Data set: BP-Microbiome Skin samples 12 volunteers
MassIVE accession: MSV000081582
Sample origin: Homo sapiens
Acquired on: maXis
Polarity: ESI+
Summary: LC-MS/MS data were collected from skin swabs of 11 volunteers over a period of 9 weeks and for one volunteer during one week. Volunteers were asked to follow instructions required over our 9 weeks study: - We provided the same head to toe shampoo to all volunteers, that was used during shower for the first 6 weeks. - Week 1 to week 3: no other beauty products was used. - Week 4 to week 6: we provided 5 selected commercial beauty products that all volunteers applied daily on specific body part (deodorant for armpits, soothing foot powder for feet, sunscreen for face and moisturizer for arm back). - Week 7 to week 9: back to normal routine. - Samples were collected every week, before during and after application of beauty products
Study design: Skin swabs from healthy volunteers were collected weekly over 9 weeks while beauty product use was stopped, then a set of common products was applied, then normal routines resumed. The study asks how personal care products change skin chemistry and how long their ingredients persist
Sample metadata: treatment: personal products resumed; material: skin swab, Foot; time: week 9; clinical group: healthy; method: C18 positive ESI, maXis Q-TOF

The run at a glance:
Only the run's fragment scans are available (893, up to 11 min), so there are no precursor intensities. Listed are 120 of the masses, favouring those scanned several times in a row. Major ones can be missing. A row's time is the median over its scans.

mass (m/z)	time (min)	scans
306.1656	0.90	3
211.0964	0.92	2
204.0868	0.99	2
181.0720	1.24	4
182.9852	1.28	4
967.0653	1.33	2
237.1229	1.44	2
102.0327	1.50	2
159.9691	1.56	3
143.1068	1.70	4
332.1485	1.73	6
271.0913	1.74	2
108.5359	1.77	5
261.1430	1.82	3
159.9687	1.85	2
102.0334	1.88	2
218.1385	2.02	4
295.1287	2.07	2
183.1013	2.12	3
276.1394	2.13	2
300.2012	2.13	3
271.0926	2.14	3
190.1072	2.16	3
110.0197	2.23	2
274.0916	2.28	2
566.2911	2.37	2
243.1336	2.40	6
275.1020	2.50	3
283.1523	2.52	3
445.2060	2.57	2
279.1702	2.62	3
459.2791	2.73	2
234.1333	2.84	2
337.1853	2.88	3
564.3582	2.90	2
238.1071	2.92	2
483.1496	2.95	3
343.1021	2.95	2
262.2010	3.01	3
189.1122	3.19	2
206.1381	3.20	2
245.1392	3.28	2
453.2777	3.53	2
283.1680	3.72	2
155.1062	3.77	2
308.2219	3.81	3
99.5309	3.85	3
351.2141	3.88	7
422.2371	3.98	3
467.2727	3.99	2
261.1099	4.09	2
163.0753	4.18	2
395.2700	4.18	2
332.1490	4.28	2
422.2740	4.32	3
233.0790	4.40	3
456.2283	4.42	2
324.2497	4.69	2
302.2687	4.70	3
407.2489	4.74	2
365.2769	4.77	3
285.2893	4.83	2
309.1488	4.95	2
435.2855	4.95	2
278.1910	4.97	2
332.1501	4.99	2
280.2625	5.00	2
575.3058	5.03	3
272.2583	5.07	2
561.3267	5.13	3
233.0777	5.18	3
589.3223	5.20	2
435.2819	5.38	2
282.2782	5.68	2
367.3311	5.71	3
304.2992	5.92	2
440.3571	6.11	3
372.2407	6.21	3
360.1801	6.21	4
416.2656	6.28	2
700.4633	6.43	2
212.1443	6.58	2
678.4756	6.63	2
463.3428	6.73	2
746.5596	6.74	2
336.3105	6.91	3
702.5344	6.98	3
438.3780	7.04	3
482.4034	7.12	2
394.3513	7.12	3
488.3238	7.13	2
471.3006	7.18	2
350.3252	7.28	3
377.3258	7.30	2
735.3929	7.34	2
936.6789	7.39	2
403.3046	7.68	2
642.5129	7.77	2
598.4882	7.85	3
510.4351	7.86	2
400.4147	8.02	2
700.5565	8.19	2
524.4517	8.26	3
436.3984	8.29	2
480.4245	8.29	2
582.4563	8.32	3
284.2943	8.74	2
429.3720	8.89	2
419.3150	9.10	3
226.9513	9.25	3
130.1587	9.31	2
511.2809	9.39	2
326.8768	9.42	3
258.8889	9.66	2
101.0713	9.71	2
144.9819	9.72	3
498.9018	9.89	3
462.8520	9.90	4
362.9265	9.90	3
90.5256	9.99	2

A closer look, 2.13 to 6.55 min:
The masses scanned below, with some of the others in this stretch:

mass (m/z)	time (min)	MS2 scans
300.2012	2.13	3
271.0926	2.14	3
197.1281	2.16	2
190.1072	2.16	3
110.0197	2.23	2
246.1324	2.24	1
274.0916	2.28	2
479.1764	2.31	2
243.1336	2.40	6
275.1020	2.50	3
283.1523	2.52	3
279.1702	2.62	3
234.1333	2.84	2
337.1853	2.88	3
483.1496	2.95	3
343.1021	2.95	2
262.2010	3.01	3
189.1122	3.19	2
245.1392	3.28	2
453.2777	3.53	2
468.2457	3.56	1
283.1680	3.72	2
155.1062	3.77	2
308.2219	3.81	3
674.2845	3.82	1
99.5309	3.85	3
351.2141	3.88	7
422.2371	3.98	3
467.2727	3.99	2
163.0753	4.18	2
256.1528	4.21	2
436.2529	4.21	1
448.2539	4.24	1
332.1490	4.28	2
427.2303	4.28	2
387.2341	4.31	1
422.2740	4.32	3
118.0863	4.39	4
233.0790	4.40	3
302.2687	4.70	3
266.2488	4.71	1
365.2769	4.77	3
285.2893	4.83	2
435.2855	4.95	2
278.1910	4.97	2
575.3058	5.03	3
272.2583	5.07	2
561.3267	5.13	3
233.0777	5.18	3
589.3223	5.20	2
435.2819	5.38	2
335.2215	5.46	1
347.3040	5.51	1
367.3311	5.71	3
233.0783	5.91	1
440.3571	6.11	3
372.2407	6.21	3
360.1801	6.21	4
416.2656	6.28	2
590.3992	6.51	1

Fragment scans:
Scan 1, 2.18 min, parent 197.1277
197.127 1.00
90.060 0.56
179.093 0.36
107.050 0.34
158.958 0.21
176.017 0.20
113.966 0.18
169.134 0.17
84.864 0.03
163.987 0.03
Precursor loses CO to 169.134. Small ions: 107.050 C7H7O+. No formula scored well. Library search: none.

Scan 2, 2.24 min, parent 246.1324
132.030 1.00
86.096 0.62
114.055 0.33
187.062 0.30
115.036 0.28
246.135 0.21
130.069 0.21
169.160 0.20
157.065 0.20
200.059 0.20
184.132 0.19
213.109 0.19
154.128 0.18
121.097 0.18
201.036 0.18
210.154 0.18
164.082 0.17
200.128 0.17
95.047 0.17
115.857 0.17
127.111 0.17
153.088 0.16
Ion formula probably C11H20NO5+. This spectrum alone may not be enough to confirm it.
Assigned peaks:
- 127.111 C8H15O+
- 157.065 C11H9O+
- 184.132 C10H18NO2+ (CH2O3 lost)
- 200.128 C10H18NO3+ (CH2O2 lost)
- 246.135 precursor

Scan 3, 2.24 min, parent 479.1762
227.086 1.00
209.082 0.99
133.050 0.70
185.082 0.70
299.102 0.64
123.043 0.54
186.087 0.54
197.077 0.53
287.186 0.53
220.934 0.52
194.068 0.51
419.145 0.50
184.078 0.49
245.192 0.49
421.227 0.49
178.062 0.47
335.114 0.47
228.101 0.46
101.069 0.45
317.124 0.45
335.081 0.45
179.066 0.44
[M+H]+ of C20H30O13; a weak lead is Kelampayoside A, COc1cc(OC2OC(COC3OCC(O)(CO)C3O)C(O)C(O)C2O)cc(OC)c1OC or something close to it. Much of the strong signal is not assigned to this ion.

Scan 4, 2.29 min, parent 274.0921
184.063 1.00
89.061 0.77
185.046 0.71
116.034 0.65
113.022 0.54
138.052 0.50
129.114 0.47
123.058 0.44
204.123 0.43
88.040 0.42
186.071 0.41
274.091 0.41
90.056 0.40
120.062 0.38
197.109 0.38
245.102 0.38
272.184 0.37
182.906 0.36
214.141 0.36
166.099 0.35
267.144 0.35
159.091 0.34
Small ions: 116.034 C4H6NO3+, 88.040 C3H6NO2+. No formula scored well. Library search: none.

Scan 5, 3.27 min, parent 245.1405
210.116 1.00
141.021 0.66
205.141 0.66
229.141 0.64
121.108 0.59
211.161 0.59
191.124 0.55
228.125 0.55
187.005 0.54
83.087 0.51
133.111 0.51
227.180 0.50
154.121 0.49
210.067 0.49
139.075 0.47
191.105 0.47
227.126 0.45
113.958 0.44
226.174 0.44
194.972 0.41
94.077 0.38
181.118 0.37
Precursor loses C6H10O5 to 83.087. Small ions: 83.087 C6H11+. No formula scored well. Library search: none.

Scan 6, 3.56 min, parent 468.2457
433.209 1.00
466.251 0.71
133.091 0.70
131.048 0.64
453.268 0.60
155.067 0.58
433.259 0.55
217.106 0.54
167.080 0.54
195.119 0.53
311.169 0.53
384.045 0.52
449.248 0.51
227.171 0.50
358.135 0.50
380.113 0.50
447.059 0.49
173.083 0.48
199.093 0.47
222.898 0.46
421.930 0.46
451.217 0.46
The ion is C20H38NO11+. This scan alone may not settle the call. Much of the strong signal is not assigned to this ion.

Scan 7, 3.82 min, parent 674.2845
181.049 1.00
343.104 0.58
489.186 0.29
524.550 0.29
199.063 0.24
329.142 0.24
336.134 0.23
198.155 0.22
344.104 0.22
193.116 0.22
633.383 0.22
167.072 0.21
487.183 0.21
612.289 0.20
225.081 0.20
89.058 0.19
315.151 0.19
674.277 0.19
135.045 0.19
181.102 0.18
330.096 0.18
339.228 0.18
Ion formula probably C34H44NO13+. This scan alone may not settle the call.
Assigned peaks:
- 135.045 C8H7O2+
- 181.049 C9H9O4+
- 181.102 C14H13+
- 329.142 C12H25O10+
- 330.096 C17H16NO6+
- 343.104 C15H19O9+
- 487.183 C22H31O12+
- 674.277 precursor

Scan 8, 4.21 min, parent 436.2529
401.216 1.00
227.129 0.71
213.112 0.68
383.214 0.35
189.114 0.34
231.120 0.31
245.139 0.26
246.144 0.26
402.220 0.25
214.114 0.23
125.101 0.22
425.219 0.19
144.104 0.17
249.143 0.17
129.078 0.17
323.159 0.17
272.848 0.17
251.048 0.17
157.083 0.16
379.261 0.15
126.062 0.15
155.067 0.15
The ion is C20H38NO9+. This scan alone may not settle the call.

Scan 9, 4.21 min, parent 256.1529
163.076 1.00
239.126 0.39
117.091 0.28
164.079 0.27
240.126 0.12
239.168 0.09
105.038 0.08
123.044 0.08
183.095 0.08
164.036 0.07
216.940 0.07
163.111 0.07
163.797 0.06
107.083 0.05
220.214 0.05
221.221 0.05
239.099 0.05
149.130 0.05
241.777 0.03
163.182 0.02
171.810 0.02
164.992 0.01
C13H22NO4+; most likely C13H18O4 as [M+NH4]+. No structure assigned. Likely class: Benzene and substituted derivatives. This scan alone may not settle the call.
Assigned peaks:
- 117.091 C6H13O2+
- 123.044 C7H7O2+
- 163.076 C10H11O2+
- 163.111 C11H15O+ (C2H7NO3 lost)
- 239.126 C13H19O4+ (NH3 lost)

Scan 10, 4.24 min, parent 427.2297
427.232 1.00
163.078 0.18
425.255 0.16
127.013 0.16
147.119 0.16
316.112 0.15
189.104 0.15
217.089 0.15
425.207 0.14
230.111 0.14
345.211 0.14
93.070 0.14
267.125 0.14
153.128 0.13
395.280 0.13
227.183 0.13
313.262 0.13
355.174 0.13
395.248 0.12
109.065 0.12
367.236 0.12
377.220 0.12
The ion is C20H36NaO8+. This ion alone may not settle the call. Much of the strong signal is not assigned to this ion.

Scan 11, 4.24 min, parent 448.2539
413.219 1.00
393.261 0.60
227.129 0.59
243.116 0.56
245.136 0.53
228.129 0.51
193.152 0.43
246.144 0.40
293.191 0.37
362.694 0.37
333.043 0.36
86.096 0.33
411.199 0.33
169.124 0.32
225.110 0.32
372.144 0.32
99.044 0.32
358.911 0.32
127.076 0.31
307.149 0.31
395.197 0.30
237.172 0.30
Precursor loses H2O + NH3 to 413.219. Small ions: 86.096 C5H12N+. No formula scored well. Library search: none.

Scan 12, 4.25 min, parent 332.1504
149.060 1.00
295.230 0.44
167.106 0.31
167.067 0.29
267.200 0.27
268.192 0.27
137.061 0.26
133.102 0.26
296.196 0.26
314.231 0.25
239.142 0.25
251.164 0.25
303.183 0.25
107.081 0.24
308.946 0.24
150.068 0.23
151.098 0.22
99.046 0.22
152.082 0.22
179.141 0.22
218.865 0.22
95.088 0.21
Ion formula probably C18H22NO5+. This scan alone may not settle the call. Much of the strong signal is not assigned to this ion.

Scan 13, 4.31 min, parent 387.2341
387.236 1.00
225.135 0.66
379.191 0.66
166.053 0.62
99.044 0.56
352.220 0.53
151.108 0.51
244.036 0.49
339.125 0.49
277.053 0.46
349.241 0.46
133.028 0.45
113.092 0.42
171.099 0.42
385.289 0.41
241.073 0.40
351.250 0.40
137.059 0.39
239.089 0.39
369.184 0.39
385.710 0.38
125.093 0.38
Ion formula probably C21H33F2O4+. This ion alone may not settle the call. Much of the strong signal is not assigned to this ion.

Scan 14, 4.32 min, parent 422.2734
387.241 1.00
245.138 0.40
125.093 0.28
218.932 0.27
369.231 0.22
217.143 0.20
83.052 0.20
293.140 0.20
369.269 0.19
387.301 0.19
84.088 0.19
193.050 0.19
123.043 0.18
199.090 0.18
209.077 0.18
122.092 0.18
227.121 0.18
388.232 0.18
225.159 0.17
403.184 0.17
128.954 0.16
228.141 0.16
The ion is C20H40NO8+. This scan alone may not settle the call. Much of the strong signal is not assigned to this ion.

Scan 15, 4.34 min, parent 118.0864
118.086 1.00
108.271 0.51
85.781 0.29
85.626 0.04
The ion is C5H12NO2+. This scan alone may not settle the call.

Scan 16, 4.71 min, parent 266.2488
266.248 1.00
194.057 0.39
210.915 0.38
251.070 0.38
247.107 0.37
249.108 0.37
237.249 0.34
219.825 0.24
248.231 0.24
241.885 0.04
Ion formula probably C17H32NO+. Possibly formed in the source. Much of the strong signal is not assigned to this ion.

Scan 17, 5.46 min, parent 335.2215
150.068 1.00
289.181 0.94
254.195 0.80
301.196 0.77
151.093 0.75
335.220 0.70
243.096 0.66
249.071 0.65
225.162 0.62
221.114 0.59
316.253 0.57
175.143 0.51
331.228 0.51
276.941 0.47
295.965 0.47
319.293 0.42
Ion formula probably C18H32NaO4+. This ion alone may not settle the call. Much of the strong signal is not assigned to this ion.

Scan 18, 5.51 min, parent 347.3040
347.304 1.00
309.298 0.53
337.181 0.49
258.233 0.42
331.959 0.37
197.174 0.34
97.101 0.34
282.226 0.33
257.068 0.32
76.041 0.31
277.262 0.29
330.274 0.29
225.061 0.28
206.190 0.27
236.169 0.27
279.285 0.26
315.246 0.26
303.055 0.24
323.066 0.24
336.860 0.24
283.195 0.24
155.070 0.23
Small ions: 97.101 C7H13+. No formula scored well. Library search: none.

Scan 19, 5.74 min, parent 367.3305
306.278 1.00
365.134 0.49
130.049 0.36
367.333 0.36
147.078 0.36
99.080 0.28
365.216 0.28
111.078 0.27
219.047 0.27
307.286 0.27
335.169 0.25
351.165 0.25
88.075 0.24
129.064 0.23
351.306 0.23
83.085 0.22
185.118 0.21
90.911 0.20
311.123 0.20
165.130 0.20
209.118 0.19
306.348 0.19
Small ions: 88.075 C4H10NO+, 83.085 C6H11+. No formula scored well. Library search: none.

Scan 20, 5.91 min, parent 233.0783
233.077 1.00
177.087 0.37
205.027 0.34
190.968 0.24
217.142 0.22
Ion formula probably C11H14NaO4+.

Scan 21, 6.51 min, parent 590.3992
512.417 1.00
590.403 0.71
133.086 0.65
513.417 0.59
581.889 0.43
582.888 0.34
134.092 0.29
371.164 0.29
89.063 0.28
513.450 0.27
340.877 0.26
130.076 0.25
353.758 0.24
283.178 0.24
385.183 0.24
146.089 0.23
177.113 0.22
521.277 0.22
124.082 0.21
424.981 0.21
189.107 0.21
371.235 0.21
No formula scored well. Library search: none.

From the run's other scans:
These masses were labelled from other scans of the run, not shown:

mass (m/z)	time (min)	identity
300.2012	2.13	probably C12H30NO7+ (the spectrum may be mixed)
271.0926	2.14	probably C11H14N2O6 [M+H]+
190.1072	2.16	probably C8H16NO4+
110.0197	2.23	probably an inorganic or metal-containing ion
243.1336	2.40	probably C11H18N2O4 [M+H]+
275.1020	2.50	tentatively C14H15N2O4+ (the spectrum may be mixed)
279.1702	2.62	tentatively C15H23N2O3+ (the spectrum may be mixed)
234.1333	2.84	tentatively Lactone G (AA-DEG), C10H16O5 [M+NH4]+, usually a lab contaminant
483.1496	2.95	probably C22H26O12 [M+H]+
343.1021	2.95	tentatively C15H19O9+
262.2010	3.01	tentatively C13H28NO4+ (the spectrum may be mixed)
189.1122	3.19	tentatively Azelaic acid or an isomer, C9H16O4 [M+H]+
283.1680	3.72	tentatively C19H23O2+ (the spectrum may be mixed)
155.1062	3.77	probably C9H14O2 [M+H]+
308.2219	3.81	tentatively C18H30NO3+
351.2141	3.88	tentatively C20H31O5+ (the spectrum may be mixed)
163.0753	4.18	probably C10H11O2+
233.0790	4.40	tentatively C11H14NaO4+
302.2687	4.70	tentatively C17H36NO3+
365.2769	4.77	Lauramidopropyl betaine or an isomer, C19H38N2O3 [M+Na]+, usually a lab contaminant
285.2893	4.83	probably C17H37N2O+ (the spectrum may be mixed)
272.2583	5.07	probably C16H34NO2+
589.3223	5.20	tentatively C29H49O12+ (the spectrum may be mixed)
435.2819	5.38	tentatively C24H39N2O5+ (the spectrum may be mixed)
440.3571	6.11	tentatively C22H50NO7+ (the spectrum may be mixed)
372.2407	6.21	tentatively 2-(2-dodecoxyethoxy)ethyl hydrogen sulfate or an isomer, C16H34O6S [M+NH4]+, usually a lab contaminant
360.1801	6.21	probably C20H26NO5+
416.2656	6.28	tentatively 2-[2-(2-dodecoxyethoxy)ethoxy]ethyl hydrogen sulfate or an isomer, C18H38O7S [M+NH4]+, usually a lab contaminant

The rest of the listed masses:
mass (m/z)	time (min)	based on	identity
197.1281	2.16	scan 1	unassigned
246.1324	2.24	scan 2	tentatively C11H20NO5+
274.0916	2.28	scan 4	unassigned
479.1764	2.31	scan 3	tentatively Kelampayoside A or an isomer, C20H30O13 [M+H]+ (the spectrum may be mixed)
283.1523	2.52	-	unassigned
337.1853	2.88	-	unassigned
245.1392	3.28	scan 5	unassigned
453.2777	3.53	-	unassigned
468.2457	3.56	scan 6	probably C20H38NO11+ (the spectrum may be mixed)
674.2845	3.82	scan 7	tentatively C34H44NO13+
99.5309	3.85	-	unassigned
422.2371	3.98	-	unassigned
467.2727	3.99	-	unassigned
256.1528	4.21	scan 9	probably C13H18O4 [M+NH4]+
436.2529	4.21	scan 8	probably C20H38NO9+
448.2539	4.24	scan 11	unassigned
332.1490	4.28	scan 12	tentatively C18H22NO5+ (the spectrum may be mixed)
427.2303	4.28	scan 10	probably C20H36NaO8+ (the spectrum may be mixed)
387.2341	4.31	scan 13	tentatively C21H33F2O4+ (the spectrum may be mixed)
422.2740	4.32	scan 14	probably C20H40NO8+ (the spectrum may be mixed)
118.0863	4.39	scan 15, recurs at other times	probably C5H12NO2+ (perhaps background, or a peak's tail)
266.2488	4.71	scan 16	tentatively C17H32NO+ (the spectrum may be mixed)
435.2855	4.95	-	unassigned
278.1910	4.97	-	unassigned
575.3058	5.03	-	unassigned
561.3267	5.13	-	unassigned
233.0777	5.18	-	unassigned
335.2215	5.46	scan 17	tentatively C18H32NaO4+ (the spectrum may be mixed)
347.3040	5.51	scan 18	unassigned
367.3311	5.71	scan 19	unassigned
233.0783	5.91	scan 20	tentatively C11H14NaO4+
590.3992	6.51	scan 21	unassigned